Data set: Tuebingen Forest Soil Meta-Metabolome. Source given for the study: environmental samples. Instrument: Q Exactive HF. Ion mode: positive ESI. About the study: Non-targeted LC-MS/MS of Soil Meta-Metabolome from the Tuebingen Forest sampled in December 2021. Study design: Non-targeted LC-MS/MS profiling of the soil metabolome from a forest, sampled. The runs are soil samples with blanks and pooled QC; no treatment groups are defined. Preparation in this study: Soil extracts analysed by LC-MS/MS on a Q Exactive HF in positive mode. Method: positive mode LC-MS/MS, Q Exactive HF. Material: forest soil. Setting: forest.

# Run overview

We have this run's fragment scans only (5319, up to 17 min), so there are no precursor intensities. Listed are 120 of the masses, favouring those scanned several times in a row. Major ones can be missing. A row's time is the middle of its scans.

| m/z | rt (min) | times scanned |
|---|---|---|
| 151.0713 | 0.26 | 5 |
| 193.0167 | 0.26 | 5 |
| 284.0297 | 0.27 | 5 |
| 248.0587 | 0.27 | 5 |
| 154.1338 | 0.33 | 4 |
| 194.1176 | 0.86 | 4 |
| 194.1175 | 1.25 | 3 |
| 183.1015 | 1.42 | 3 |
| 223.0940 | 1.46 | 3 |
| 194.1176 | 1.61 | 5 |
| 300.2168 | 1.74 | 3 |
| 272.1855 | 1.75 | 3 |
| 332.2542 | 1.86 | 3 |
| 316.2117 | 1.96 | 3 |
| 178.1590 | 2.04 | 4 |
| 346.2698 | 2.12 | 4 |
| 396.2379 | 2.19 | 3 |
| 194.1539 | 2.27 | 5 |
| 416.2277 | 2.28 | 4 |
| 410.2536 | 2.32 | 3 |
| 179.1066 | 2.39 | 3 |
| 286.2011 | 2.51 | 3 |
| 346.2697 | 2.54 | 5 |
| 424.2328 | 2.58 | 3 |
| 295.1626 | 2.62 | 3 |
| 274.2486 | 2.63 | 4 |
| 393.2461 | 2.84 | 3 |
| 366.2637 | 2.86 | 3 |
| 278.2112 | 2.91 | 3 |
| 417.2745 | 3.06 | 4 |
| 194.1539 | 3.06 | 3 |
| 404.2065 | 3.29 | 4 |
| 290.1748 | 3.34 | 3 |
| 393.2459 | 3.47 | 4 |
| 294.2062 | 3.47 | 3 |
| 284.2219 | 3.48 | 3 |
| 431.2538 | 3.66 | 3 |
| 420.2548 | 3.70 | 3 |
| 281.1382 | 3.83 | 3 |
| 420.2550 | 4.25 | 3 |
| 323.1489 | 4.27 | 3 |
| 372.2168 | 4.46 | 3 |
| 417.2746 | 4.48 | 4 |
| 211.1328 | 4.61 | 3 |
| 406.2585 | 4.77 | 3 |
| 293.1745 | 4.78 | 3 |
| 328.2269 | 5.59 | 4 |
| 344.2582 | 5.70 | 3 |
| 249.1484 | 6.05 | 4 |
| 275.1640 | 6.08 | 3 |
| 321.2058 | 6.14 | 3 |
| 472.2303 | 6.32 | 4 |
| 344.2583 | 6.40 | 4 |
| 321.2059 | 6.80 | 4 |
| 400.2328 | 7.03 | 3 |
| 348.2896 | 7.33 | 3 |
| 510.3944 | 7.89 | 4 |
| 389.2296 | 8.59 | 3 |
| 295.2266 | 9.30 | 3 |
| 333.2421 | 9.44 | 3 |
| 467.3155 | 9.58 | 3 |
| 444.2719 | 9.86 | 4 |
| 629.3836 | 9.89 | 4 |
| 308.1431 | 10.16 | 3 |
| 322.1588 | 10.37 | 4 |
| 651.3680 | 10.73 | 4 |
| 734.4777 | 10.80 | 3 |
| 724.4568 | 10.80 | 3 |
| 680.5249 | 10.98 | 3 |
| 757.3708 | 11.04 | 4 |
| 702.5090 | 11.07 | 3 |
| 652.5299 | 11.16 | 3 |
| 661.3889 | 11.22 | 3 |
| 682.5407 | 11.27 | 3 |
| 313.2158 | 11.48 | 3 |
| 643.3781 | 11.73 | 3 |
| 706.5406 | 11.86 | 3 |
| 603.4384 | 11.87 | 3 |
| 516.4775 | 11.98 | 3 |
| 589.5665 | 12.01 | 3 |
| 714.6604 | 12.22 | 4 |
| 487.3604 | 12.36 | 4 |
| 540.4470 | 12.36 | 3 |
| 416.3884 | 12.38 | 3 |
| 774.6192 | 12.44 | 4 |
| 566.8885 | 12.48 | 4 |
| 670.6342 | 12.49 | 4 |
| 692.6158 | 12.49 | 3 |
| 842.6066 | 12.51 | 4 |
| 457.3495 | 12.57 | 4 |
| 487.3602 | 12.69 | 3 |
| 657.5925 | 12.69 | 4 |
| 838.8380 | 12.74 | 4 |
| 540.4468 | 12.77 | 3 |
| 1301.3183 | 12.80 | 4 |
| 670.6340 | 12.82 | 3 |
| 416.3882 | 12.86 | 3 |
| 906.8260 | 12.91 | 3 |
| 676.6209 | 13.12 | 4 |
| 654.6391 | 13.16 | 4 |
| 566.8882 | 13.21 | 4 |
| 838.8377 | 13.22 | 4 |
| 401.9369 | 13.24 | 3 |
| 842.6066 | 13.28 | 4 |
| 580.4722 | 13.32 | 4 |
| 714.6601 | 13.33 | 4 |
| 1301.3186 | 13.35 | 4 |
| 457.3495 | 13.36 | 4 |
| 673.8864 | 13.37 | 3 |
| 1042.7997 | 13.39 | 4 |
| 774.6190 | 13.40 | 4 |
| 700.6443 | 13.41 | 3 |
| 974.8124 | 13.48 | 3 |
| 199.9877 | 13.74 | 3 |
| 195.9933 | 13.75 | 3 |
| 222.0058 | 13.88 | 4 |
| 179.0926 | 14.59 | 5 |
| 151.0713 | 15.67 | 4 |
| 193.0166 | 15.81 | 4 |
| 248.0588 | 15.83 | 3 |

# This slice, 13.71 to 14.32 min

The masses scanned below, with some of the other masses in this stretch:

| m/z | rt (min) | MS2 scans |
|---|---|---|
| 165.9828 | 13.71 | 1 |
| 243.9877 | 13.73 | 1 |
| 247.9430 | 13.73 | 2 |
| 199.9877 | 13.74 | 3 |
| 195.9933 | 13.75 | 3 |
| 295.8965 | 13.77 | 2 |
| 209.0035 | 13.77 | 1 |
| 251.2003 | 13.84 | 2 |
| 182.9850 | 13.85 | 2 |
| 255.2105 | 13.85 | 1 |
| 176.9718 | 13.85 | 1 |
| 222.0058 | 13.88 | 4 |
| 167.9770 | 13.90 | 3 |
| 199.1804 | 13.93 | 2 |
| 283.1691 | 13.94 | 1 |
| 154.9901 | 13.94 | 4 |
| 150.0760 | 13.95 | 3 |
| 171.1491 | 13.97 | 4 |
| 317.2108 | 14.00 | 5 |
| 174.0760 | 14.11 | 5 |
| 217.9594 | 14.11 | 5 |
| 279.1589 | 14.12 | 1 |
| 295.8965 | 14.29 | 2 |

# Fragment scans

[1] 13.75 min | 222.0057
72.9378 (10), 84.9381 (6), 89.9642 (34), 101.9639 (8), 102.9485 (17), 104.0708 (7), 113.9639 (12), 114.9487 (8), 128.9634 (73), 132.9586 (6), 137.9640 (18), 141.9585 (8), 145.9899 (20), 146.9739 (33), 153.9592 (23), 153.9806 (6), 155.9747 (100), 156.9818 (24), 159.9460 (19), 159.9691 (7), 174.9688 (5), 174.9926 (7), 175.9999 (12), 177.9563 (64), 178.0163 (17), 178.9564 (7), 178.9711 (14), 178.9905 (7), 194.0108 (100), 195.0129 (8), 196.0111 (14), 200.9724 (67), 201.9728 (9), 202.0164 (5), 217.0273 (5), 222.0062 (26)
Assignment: Reads as inorganic or metal-containing ion. Confidence 0.80.

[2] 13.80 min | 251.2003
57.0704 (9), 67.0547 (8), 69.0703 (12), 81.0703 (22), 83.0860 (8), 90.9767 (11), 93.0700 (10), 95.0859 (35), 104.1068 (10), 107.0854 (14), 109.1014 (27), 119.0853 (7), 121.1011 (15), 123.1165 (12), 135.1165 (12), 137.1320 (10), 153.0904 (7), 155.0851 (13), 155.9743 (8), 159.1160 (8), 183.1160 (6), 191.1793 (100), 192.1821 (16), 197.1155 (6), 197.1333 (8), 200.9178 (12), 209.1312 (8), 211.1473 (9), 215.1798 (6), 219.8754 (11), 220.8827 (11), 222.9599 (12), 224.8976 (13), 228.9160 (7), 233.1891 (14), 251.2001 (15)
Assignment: Likely formula C16H26O2 ([M+H]+, ion C16H27O2+). Confidence 0.95.
Assigned peaks: m/z 57.0704 C4H9+ | m/z 67.0547 C5H7+ | m/z 69.0703 C5H9+ | m/z 81.0703 C6H9+ | m/z 83.0860 C6H11+ | m/z 93.0700 C7H9+ | m/z 95.0859 C7H11+ | m/z 107.0854 C8H11+ | m/z 109.1014 C8H13+ | m/z 119.0853 C9H11+ | m/z 137.1320 C10H17+ | m/z 153.0904 C9H13O2+ (loss of C7H14) | m/z 191.1793 C14H23+ (loss of C2H4O2) | m/z 215.1798 C16H23+ (loss of 2 H2O) | m/z 251.2001 precursor
Candidates for C16H26O2 [M+H]+, with the chance of each: Sclareolide, CC1(C)CCCC2(C)C1CCC1(C)OC(=O)CC12, p=37% | CC1CCC2C(C)(C)CCCC23CC(=O)OC13C, p=4% | CC1CC2C(C)(C)CCCC2(C)C2CC(=O)OC12, p=4% | CC1CCCC2(C)C1CCC(C)C21CCC(=O)O1, p=3% | other, p=52%

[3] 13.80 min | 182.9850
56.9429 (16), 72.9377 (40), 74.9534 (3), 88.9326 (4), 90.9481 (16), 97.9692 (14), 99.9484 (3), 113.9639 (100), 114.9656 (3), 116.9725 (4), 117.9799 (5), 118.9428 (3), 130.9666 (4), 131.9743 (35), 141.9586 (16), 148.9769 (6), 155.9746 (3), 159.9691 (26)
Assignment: Reads as inorganic or metal-containing ion. Confidence 0.80.

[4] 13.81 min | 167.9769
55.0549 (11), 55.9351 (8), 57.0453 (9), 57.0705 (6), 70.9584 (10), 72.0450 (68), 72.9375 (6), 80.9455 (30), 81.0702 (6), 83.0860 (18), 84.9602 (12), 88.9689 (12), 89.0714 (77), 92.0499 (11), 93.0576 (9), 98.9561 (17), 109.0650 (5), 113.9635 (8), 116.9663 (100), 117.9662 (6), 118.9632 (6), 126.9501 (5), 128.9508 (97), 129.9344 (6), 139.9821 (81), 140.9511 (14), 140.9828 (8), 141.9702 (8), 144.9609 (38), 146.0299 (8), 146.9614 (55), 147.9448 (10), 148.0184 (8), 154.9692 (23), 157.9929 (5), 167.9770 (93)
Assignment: Mass differences fit CO to 139.9821. No confident formula. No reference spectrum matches.

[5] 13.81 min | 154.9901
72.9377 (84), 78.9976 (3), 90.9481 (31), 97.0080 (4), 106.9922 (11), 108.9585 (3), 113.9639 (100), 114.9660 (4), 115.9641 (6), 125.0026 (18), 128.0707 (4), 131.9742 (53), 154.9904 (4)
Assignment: Reads as inorganic or metal-containing ion. Confidence 0.80.

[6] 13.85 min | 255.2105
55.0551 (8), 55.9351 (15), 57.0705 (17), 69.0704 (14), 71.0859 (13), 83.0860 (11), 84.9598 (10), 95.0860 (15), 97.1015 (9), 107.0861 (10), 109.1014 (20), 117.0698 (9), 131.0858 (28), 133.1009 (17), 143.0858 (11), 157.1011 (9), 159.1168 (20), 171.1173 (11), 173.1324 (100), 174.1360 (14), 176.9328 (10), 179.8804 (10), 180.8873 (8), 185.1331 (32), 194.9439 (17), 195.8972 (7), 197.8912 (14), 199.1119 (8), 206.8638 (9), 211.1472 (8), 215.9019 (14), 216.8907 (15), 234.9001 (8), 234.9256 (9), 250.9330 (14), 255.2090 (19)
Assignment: Ion formula probably C19H27+. Confidence 0.60.
Assigned peaks: m/z 55.0551 C4H7+ | m/z 57.0705 C4H9+ | m/z 69.0704 C5H9+ | m/z 71.0859 C5H11+ | m/z 83.0860 C6H11+ | m/z 95.0860 C7H11+ | m/z 97.1015 C7H13+ | m/z 107.0861 C8H11+ | m/z 109.1014 C8H13+ | m/z 117.0698 C9H9+ | m/z 143.0858 C11H11+ | m/z 157.1011 C12H13+ (loss of C7H14) | m/z 171.1173 C13H15+ (loss of C6H12) | m/z 185.1331 C14H17+ (loss of C5H10) | m/z 255.2090 precursor

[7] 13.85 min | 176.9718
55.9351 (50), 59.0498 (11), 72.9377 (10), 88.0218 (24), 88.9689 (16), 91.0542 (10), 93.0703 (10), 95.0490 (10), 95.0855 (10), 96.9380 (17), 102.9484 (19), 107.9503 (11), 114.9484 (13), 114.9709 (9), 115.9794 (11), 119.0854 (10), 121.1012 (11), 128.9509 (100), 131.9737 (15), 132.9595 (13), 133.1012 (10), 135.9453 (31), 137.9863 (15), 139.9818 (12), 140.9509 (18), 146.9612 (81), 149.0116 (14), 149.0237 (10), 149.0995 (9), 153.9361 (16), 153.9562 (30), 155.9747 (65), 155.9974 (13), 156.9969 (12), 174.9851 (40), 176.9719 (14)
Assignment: Reads as inorganic or metal-containing ion. Confidence 0.65.

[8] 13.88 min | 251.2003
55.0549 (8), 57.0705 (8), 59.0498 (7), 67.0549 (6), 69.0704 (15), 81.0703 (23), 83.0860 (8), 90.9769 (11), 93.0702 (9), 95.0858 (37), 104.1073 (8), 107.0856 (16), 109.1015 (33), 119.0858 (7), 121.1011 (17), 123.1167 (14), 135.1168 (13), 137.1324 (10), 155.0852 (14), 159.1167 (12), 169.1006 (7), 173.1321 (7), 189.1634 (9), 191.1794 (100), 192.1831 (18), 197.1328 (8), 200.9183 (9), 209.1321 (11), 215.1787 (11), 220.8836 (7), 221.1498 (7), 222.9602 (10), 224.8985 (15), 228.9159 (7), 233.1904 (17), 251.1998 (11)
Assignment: Likely formula C16H26O2 ([M+H]+, ion C16H27O2+). Confidence 0.95.
Assigned peaks: m/z 55.0549 C4H7+ | m/z 57.0705 C4H9+ | m/z 59.0498 C3H7O+ | m/z 67.0549 C5H7+ | m/z 69.0704 C5H9+ | m/z 81.0703 C6H9+ | m/z 83.0860 C6H11+ | m/z 93.0702 C7H9+ | m/z 95.0858 C7H11+ | m/z 107.0856 C8H11+ | m/z 109.1015 C8H13+ | m/z 119.0858 C9H11+ | m/z 137.1324 C10H17+ | m/z 189.1634 C14H21+ (loss of C2H6O2) | m/z 191.1794 C14H23+ (loss of C2H4O2) | m/z 233.1904 C16H25O+ (loss of H2O) | m/z 251.1998 precursor
Candidates for C16H26O2 [M+H]+, with the chance of each: Sclareolide, CC1(C)CCCC2(C)C1CCC1(C)OC(=O)CC12, p=37% | CC1CCC2C(C)(C)CCCC23CC(=O)OC13C, p=4% | CC1CC2C(C)(C)CCCC2(C)C2CC(=O)OC12, p=4% | CC1CCCC2(C)C1CCC(C)C21CCC(=O)O1, p=3% | other, p=52%

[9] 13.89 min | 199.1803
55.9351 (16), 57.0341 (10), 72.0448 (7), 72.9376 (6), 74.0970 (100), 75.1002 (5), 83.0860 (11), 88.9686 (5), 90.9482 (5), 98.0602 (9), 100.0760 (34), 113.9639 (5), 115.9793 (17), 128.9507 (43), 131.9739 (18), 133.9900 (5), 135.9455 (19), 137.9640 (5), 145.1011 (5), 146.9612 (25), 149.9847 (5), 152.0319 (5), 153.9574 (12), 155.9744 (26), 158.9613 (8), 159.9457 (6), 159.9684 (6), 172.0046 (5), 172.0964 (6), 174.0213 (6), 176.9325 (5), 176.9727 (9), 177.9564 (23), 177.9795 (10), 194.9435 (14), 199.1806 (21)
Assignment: Likely formula C11H22N2O ([M+H]+, ion C11H23N2O+). Much of the strong signal is not assigned to this ion.

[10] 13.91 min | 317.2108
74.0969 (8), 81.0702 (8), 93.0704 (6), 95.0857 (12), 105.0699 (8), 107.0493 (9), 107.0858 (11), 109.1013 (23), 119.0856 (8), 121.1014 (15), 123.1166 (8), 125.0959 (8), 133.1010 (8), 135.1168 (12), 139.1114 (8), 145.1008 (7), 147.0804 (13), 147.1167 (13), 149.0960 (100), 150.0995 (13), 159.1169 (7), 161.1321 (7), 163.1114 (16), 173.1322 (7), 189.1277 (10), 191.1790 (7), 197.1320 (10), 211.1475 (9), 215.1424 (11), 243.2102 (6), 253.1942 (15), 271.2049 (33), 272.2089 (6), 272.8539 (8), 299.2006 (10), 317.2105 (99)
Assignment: Likely formula C20H28O3 ([M+H]+, ion C20H29O3+). Confidence 0.98. Class: Prenol lipids.
Assigned peaks: m/z 81.0702 C6H9+ | m/z 93.0704 C7H9+ | m/z 95.0857 C7H11+ | m/z 105.0699 C8H9+ | m/z 107.0493 C7H7O+ | m/z 107.0858 C8H11+ | m/z 109.1013 C8H13+ | m/z 119.0856 C9H11+ | m/z 125.0959 C8H13O+ | m/z 139.1114 C9H15O+ | m/z 147.0804 C10H11O+ | m/z 161.1321 C12H17+ | m/z 163.1114 C11H15O+ | m/z 189.1277 C13H17O+ | m/z 191.1790 C14H23+ | m/z 197.1320 C15H17+ | m/z 211.1475 C16H19+ | m/z 215.1424 C15H19O+ | m/z 243.2102 C18H27+ (loss of C2H2O3) | m/z 299.2006 C20H27O2+ (loss of H2O) | m/z 317.2105 precursor
Candidates for C20H28O3 [M+H]+, with the chance of each: CC(C)C1C=CC2=C(CCC3C(C)(C(=O)O)CCCC23C)C1=O, p=26% | C=CC1(C)CC2CCC3C(C)(C(=O)O)CCCC3(C)C2=CC1=O, p=13% | CC(C)C1=CC2=CCC3C(C)(C(=O)O)CCCC3(C)C2CC1=O, p=11% | C=C1C(=O)C23CCC1CC2C1(C)CCCC(C)(C(=O)O)C1CC3, p=7% | CC1=CC23CCC4C(C)(C(=O)O)CCCC4(C)C2CC1C(=O)C3, p=4% | other, p=39%

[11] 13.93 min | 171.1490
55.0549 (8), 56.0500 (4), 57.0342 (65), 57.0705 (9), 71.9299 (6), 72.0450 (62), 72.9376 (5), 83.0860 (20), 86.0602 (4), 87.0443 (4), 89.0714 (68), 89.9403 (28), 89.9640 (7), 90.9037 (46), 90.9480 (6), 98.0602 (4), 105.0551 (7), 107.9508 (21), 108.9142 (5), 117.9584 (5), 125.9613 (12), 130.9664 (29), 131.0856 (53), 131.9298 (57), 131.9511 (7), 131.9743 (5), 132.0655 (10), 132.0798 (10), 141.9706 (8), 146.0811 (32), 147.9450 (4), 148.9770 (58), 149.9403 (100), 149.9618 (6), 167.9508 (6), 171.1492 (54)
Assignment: Likely formula C9H18N2O ([M+H]+, ion C9H19N2O+). Much of the strong signal is not assigned to this ion.

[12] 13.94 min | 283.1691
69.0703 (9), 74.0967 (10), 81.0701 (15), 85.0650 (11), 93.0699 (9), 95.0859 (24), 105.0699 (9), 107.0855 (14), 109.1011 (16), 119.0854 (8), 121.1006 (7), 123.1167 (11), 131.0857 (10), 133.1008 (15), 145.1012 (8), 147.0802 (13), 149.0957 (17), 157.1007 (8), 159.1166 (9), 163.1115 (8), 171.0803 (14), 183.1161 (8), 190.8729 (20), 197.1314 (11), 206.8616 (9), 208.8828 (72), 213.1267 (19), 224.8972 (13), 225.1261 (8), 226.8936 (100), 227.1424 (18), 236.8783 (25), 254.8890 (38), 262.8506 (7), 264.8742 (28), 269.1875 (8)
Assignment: Ion formula probably C19H23O2+. Much of the strong signal is not assigned to this ion.

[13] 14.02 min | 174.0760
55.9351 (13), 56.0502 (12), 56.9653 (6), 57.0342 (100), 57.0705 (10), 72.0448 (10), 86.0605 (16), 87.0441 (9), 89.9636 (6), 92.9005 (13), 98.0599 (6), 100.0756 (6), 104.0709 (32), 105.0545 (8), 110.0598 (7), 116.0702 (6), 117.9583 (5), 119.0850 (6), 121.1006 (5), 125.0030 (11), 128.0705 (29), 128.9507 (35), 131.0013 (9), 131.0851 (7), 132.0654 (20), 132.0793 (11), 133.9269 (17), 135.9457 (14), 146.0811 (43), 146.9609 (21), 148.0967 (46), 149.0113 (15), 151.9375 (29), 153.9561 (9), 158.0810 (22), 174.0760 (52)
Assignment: Ion formula probably C7H12NO4+. Confidence 0.76.
Assigned peaks: m/z 56.0502 C3H6N+ | m/z 57.0342 C3H5O+ | m/z 57.0705 C4H9+ | m/z 72.0448 C3H6NO+ | m/z 86.0605 C4H8NO+ (loss of C3H4O3) | m/z 87.0441 C4H7O2+ (loss of C3H5NO2) | m/z 98.0599 C5H8NO+ (loss of C2H4O3) | m/z 100.0756 C5H10NO+ (loss of C2H2O3) | m/z 104.0709 C4H10NO2+ (loss of C3H2O2) | m/z 105.0545 C4H9O3+ (loss of C3H3NO) | m/z 110.0598 C6H8NO+ (loss of CH2O2 + H2O) | m/z 116.0702 C5H10NO2+ (loss of C2H2O2) | m/z 128.0705 C6H10NO2+ (loss of CH2O2) | m/z 132.0654 C5H10NO3+ (loss of C2H2O) | m/z 146.0811 C6H12NO3+ (loss of CO) | m/z 174.0760 precursor

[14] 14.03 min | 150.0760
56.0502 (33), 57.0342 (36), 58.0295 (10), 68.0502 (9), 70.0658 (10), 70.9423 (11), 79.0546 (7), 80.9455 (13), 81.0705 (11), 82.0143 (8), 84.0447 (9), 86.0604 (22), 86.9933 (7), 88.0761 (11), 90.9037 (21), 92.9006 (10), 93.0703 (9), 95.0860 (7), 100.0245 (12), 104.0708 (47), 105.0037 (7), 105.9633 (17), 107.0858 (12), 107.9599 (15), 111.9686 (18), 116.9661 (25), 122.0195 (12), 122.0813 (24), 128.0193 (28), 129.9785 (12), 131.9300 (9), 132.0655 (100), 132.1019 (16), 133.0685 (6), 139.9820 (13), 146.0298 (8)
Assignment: Likely formula C5H11NO4 ([M+H]+, ion C5H12NO4+). Confidence 0.93.
Assigned peaks: m/z 56.0502 C3H6N+ (loss of C2H6O4) | m/z 57.0342 C3H5O+ (loss of C2H7NO3) | m/z 58.0295 C2H4NO+ (loss of C3H8O3) | m/z 68.0502 C4H6N+ | m/z 70.0658 C4H8N+ (loss of CH4O4) | m/z 84.0447 C4H6NO+ | m/z 86.0604 C4H8NO+ (loss of CH2O2 + H2O) | m/z 88.0761 C4H10NO+ (loss of CH2O3) | m/z 104.0708 C4H10NO2+ (loss of CH2O2) | m/z 122.0813 C4H12NO3+ (loss of CO) | m/z 132.0655 C5H10NO3+ (loss of H2O)

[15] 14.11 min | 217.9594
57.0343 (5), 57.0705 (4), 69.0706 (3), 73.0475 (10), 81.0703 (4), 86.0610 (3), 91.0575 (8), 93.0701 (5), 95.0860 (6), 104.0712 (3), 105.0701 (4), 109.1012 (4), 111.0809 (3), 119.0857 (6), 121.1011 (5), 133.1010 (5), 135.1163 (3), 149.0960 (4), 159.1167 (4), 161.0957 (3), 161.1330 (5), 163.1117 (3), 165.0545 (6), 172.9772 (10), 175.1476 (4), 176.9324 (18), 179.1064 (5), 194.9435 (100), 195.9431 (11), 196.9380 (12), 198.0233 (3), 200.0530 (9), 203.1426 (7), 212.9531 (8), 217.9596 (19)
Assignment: Reads as inorganic or metal-containing ion. A better scan would help confirm this. Confidence 0.78.

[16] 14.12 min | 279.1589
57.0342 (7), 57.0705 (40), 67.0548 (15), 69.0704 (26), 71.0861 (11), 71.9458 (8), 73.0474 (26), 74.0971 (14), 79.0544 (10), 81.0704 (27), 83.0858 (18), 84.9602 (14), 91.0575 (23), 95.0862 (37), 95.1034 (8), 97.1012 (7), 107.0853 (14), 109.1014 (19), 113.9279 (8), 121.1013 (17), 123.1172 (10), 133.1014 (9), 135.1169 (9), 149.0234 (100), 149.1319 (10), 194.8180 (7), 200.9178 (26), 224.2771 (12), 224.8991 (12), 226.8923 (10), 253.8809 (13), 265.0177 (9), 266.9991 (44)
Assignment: Ion formula C16H23O4+; adduct and structure open. Confidence 1.00.
Assigned peaks: m/z 57.0342 C3H5O+ | m/z 57.0705 C4H9+ | m/z 67.0548 C5H7+ | m/z 69.0704 C5H9+ | m/z 71.0861 C5H11+ | m/z 79.0544 C6H7+ | m/z 81.0704 C6H9+ | m/z 83.0858 C6H11+ | m/z 95.0862 C7H11+ | m/z 97.1012 C7H13+ | m/z 107.0853 C8H11+ | m/z 109.1014 C8H13+ | m/z 149.0234 C8H5O3+ | m/z 149.1319 C11H17+

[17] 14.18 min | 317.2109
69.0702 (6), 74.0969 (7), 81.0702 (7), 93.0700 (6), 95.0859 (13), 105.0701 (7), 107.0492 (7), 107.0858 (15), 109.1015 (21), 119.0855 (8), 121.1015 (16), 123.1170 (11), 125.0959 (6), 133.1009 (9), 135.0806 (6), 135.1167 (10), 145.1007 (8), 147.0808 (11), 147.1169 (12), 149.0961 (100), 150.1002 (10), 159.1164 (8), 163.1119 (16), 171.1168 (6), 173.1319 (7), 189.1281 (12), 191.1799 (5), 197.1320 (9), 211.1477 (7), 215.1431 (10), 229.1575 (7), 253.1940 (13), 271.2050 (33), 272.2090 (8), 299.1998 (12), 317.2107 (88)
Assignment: Likely formula C20H28O3 ([M+H]+, ion C20H29O3+). Confidence 0.98. Class: Prenol lipids.
Assigned peaks: m/z 69.0702 C5H9+ | m/z 81.0702 C6H9+ | m/z 93.0700 C7H9+ | m/z 95.0859 C7H11+ | m/z 105.0701 C8H9+ | m/z 107.0492 C7H7O+ | m/z 107.0858 C8H11+ | m/z 109.1015 C8H13+ | m/z 119.0855 C9H11+ | m/z 125.0959 C8H13O+ | m/z 135.0806 C9H11O+ | m/z 147.0808 C10H11O+ | m/z 163.1119 C11H15O+ | m/z 171.1168 C13H15+ | m/z 189.1281 C13H17O+ | m/z 191.1799 C14H23+ | m/z 197.1320 C15H17+ | m/z 211.1477 C16H19+ | m/z 215.1431 C15H19O+ | m/z 317.2107 precursor
Candidates for C20H28O3 [M+H]+, with the chance of each: CC(C)C1C=CC2=C(CCC3C(C)(C(=O)O)CCCC23C)C1=O, p=26% | C=CC1(C)CC2CCC3C(C)(C(=O)O)CCCC3(C)C2=CC1=O, p=13% | CC(C)C1=CC2=CCC3C(C)(C(=O)O)CCCC3(C)C2CC1=O, p=11% | C=C1C(=O)C23CCC1CC2C1(C)CCCC(C)(C(=O)O)C1CC3, p=7% | CC1=CC23CCC4C(C)(C(=O)O)CCCC4(C)C2CC1C(=O)C3, p=4% | other, p=39%

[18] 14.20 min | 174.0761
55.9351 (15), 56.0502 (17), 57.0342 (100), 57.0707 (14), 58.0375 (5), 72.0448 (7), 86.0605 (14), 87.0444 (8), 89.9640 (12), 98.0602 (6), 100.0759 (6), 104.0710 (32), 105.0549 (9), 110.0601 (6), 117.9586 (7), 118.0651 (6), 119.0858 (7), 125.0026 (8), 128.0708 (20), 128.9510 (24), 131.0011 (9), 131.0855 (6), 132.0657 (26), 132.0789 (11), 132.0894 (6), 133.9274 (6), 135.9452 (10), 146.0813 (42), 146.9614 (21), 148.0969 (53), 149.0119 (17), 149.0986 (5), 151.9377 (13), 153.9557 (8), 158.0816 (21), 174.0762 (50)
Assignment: Ion formula C7H12NO4+; adduct and structure open. Confidence 0.98.
Assigned peaks: m/z 56.0502 C3H6N+ | m/z 57.0342 C3H5O+ | m/z 57.0707 C4H9+ | m/z 72.0448 C3H6NO+ | m/z 86.0605 C4H8NO+ (loss of C3H4O3) | m/z 87.0444 C4H7O2+ (loss of C3H5NO2) | m/z 98.0602 C5H8NO+ (loss of C2H4O3) | m/z 100.0759 C5H10NO+ (loss of C2H2O3) | m/z 104.0710 C4H10NO2+ (loss of C3H2O2) | m/z 105.0549 C4H9O3+ (loss of C3H3NO) | m/z 110.0601 C6H8NO+ (loss of CH2O2 + H2O) | m/z 128.0708 C6H10NO2+ (loss of CH2O2) | m/z 132.0657 C5H10NO3+ (loss of C2H2O) | m/z 146.0813 C6H12NO3+ (loss of CO) | m/z 174.0762 precursor

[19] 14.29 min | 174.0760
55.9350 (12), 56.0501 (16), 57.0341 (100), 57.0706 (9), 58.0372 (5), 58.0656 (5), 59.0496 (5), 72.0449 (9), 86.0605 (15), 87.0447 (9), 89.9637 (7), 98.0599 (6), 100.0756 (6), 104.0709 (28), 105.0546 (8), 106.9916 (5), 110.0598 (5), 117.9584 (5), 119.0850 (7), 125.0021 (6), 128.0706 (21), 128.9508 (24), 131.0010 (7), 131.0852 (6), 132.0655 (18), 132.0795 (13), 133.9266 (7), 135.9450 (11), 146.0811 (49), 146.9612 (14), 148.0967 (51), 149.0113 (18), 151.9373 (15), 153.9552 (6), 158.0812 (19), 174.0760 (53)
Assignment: Ion formula C7H12NO4+; adduct and structure open. Confidence 0.98.
Assigned peaks: m/z 56.0501 C3H6N+ | m/z 57.0341 C3H5O+ | m/z 57.0706 C4H9+ | m/z 58.0656 C3H8N+ | m/z 59.0496 C3H7O+ | m/z 72.0449 C3H6NO+ | m/z 86.0605 C4H8NO+ (loss of C3H4O3) | m/z 87.0447 C4H7O2+ (loss of C3H5NO2) | m/z 98.0599 C5H8NO+ (loss of C2H4O3) | m/z 100.0756 C5H10NO+ (loss of C2H2O3) | m/z 104.0709 C4H10NO2+ (loss of C3H2O2) | m/z 105.0546 C4H9O3+ (loss of C3H3NO) | m/z 110.0598 C6H8NO+ (loss of CH2O2 + H2O) | m/z 128.0706 C6H10NO2+ (loss of CH2O2) | m/z 132.0655 C5H10NO3+ (loss of C2H2O) | m/z 146.0811 C6H12NO3+ (loss of CO) | m/z 174.0760 precursor

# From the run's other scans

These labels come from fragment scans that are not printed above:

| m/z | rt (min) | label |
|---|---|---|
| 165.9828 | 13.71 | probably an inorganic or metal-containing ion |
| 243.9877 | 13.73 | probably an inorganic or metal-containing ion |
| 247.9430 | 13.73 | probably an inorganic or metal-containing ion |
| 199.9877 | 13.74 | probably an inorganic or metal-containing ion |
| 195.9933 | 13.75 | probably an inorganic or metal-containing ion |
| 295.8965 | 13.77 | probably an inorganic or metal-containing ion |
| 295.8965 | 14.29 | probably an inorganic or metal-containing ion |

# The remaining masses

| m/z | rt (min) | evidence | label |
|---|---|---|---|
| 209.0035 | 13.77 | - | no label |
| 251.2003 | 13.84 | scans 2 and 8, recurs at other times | probably C16H26O2 [M+H]+ (perhaps background, or a peak's tail) |
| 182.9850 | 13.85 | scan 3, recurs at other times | probably an inorganic or metal-containing ion (perhaps background, or a peak's tail) |
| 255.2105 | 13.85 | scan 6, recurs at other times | tentatively C19H27+ (perhaps background, or a peak's tail) |
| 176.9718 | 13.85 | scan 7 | probably an inorganic or metal-containing ion |
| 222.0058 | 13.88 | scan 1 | probably an inorganic or metal-containing ion |
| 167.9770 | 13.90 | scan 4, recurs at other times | no label (perhaps background, or a peak's tail) |
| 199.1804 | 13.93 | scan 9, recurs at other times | probably C11H22N2O [M+H]+ (the spectrum may be mixed) (perhaps background, or a peak's tail) |
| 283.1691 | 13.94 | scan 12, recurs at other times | tentatively C19H23O2+ (the spectrum may be mixed) (perhaps background, or a peak's tail) |
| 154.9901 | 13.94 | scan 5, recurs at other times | probably an inorganic or metal-containing ion (perhaps background, or a peak's tail) |
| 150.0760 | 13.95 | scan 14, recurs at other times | probably C5H11NO4 [M+H]+ (perhaps background, or a peak's tail) |
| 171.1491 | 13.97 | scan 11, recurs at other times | probably C9H18N2O [M+H]+ (the spectrum may be mixed) (perhaps background, or a peak's tail) |
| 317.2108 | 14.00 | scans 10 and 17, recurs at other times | probably C20H28O3 [M+H]+ (perhaps background, or a peak's tail) |
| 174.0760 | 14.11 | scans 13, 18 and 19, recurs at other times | tentatively C7H12NO4+ (perhaps background, or a peak's tail) |
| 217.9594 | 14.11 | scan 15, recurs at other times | probably an inorganic or metal-containing ion (perhaps background, or a peak's tail) |
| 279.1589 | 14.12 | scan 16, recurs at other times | C16H23O4+ (perhaps background, or a peak's tail) |